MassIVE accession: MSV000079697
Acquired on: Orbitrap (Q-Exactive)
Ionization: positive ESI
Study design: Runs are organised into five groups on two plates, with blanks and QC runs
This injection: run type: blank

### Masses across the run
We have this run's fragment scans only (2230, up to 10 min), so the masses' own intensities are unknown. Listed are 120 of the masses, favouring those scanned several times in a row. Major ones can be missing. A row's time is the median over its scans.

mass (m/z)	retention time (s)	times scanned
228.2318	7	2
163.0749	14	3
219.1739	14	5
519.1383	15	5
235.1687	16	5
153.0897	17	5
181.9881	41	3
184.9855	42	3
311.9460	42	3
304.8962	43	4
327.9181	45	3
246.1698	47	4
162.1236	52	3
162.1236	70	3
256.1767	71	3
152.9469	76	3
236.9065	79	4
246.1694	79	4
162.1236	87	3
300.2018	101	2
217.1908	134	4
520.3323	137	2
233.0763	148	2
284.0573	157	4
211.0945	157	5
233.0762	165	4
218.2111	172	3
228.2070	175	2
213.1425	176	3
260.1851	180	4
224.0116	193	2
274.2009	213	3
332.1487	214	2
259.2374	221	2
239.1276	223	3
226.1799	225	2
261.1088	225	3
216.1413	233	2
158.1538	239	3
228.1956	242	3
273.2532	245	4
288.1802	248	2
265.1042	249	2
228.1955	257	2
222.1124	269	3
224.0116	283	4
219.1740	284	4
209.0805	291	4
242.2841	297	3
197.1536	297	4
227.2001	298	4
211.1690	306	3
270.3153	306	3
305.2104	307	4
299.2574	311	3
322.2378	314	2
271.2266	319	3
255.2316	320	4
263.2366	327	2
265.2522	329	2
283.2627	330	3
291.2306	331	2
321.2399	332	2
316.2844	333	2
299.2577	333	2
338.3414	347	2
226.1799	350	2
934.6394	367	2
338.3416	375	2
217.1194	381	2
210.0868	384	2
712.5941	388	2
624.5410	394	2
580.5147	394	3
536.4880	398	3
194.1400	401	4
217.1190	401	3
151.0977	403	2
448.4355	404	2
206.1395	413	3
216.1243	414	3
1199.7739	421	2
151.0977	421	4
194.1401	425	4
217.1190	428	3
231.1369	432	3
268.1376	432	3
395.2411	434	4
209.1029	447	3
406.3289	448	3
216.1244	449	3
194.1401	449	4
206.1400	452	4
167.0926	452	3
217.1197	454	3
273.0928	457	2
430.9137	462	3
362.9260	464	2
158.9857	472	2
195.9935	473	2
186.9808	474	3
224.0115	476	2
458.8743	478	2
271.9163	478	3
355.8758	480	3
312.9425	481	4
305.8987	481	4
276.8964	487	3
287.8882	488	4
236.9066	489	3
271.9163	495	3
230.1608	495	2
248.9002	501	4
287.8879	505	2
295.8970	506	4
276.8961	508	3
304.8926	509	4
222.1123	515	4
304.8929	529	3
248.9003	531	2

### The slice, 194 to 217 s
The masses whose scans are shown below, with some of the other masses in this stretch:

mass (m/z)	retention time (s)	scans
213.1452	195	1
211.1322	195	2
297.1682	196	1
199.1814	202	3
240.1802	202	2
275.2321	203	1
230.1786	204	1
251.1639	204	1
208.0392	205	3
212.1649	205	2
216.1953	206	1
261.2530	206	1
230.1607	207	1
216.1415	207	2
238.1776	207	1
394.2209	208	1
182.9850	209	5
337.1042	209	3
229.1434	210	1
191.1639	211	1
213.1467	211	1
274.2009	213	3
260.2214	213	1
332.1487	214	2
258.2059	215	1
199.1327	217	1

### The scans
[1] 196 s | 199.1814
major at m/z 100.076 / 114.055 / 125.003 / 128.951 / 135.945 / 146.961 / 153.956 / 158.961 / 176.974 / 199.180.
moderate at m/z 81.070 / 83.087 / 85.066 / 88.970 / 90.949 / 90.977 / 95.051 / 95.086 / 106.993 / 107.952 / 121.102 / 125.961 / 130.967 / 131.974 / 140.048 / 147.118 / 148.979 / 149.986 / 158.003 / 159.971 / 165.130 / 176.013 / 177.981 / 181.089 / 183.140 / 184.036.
Small ions: 100.076 C5H10NO+, 95.086 C7H11+, 81.070 C6H9+.

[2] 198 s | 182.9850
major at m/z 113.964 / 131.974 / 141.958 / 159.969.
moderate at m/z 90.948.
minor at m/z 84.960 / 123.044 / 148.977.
Likely inorganic or metal-containing ion. (p = 0.80)

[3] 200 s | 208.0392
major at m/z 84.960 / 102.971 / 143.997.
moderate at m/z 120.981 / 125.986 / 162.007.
Probably not a sample metabolite as such: calcium adduct ion, CaC7H10N3O2+. (p = 0.80)

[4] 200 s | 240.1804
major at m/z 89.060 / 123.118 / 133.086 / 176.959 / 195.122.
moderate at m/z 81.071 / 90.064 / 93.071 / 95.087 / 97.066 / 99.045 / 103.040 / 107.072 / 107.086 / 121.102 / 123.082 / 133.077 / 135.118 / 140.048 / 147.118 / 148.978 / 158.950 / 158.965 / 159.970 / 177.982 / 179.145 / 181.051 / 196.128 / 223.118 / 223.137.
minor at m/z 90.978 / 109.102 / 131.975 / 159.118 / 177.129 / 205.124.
[M+NH4]+ of C10H22O5; best candidate, uncertain: 3,6,9,12-Tetraoxatetradecan-1-ol, CCOCCOCCOCCOCCO. This scan alone may not settle the call. (p = 0.68).
Assigned peaks: 81.071 C6H9+; 89.060 C4H9O2+; 93.071 C7H9+; 95.087 C7H11+; 97.066 C6H9O+; 107.086 C8H11+; 109.102 C8H13+; 121.102 C9H13+; 123.082 C8H11O+; 195.122 C8H19O5+ (loss of C2H7N)
Candidates for C10H22O5 [M+NH4]+, with the chance of each: 0.68 3,6,9,12-Tetraoxatetradecan-1-ol, CCOCCOCCOCCOCCO; 0.32 not listed

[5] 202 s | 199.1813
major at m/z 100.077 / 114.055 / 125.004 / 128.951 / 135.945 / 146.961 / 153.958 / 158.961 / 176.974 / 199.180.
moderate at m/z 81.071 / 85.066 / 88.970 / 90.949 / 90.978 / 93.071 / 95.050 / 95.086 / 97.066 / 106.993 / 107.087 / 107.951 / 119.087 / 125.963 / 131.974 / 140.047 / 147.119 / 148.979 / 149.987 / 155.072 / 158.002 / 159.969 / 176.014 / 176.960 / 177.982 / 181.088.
Small ions: 95.086 C7H11+.

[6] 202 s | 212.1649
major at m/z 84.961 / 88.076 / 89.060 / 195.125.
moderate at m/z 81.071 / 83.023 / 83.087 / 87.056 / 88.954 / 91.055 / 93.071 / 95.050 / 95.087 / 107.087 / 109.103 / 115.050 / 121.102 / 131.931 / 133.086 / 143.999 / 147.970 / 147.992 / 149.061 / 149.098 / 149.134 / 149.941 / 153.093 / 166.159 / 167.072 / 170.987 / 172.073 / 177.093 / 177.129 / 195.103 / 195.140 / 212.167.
Tentative composition C12H22NO2+. This scan alone may not settle the call.

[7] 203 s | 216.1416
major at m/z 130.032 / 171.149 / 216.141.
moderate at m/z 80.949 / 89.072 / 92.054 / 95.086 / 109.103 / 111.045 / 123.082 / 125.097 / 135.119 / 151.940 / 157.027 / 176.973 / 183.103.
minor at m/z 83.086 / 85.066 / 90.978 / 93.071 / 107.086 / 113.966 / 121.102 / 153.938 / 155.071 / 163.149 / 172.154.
Unassigned.

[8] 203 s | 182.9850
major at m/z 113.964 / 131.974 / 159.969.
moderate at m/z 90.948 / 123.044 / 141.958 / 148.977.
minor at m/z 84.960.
Likely inorganic or metal-containing ion. (p = 0.80)

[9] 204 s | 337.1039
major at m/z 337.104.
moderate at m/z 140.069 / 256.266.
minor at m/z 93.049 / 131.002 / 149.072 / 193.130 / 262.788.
Tentative composition C18H18NaO5+. This scan alone may not settle the call.

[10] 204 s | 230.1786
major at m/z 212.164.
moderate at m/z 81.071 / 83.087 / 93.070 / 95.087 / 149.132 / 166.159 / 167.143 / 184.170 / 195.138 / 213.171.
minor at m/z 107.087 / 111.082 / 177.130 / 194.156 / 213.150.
No confident match or formula.

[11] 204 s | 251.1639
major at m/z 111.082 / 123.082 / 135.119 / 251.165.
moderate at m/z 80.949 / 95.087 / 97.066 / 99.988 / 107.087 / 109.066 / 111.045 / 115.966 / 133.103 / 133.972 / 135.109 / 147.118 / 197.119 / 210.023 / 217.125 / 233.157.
Composition C15H23O3+; not identified further. This scan alone may not settle the call.

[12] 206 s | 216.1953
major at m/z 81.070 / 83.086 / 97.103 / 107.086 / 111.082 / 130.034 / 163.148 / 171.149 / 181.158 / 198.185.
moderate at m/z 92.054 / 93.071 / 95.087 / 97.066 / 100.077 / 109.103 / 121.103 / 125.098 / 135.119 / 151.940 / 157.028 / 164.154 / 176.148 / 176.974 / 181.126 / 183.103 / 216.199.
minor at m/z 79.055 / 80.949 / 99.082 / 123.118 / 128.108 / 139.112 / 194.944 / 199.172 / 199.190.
Composition C12H26NO2+; not identified further. This scan alone may not settle the call.

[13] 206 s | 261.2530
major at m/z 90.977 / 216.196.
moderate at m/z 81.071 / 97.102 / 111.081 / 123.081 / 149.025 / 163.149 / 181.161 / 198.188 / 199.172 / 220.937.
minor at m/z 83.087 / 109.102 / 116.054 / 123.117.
Tentative composition C14H33N2O2+. Another ion of the same compound would help confirm this. Some main peaks are unassigned, so the spectrum may be mixed.

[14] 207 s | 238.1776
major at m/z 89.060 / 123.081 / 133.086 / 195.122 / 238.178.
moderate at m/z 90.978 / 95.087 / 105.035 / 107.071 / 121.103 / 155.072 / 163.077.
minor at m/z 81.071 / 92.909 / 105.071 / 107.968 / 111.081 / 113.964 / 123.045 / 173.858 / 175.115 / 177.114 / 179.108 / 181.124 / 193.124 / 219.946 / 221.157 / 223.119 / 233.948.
Composition C12H25NNaO2+; not identified further. Another ion of the same compound would help confirm this. (p = 0.97).
Assigned peaks: 81.071 C6H9+; 95.087 C7H11+; 111.081 C7H11O+; 123.081 C8H11O+; 238.178 C12H25NNaO2+ precursor

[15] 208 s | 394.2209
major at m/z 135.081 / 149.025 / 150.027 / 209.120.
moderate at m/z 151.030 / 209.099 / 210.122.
Tentative composition C21H32NO6+. This scan alone may not settle the call. (p = 0.82).
Assigned peaks: 135.081 C9H11O+; 209.120 C15H15N+•

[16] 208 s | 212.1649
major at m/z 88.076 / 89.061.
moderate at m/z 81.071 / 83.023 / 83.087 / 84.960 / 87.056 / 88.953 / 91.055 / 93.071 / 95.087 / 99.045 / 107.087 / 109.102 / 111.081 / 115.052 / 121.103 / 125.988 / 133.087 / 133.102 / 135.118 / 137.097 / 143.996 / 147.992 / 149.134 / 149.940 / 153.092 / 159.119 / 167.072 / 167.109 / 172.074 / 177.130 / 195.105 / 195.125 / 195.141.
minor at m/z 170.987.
Tentative composition C12H22NO2+. This scan alone may not settle the call.

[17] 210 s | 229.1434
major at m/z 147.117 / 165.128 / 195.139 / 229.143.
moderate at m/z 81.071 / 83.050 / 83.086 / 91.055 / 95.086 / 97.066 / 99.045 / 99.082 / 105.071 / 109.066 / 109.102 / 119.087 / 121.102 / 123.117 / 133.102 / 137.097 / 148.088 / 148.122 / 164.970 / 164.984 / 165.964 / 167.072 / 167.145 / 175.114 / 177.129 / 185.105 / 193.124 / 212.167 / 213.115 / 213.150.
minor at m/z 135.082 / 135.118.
Tentatively the lipid FA 12:2;O2 (C12H20O4, [M+H]+). (p = 0.62).
Assigned peaks: 83.086 C6H11+ (loss of C6H10O4); 91.055 C7H7+; 95.086 C7H11+ (loss of C5H10O4); 97.066 C6H9O+ (loss of C6H12O3); 99.045 C5H7O2+ (loss of C7H14O2); 99.082 C6H11O+ (loss of C6H10O3); 105.071 C8H9+; 109.066 C7H9O+ (loss of C5H12O3); 109.102 C8H13+ (loss of C4H8O4); 121.102 C9H13+ (loss of C3H8O4); 123.117 C9H15+ (loss of C3H6O4); 133.102 C10H13+; 135.118 C10H15+ (loss of C2H6O4); 137.097 C9H13O+ (loss of C3H8O3); 147.117 C11H15+; 165.128 C11H17O+ (loss of CH2O2 + H2O); 167.072 C9H11O3+; 229.143 C12H21O4+ precursor

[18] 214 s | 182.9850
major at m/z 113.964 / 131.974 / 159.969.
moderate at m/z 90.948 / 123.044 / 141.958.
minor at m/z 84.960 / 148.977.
Likely inorganic or metal-containing ion. (p = 0.80)

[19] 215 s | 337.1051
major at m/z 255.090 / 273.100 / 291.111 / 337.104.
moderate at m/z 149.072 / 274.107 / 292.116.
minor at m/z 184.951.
Tentative composition C16H13N6O3+. This scan alone may not settle the call.

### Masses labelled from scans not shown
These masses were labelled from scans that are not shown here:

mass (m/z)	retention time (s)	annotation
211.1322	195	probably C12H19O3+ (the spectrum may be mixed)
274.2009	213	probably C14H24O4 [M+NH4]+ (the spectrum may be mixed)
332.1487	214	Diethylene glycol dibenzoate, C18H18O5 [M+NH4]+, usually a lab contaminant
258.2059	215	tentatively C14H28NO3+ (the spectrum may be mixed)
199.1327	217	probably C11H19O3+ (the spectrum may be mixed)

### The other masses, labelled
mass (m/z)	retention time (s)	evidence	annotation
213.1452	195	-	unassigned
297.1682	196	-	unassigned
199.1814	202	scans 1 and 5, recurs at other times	unassigned (perhaps background, or a peak's tail)
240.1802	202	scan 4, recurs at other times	tentatively 3,6,9,12-Tetraoxatetradecan-1-ol, C10H22O5 [M+NH4]+, usually a lab contaminant (perhaps background, or a peak's tail)
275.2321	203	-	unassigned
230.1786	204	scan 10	unassigned
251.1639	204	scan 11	probably C15H23O3+
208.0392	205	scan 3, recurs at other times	probably a calcium adduct ion (perhaps background, or a peak's tail)
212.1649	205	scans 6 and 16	tentatively C12H22NO2+
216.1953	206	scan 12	probably C12H26NO2+
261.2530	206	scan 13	tentatively C14H33N2O2+ (the spectrum may be mixed)
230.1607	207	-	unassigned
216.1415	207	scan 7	unassigned
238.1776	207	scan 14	probably C12H25NNaO2+
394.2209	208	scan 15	tentatively C21H32NO6+
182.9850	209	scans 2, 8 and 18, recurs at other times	probably an inorganic or metal-containing ion (perhaps background, or a peak's tail)
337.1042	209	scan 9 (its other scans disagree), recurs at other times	tentatively C18H18NaO5+ (perhaps background, or a peak's tail)
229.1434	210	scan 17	tentatively FA 12:2;O2, C12H20O4 [M+H]+
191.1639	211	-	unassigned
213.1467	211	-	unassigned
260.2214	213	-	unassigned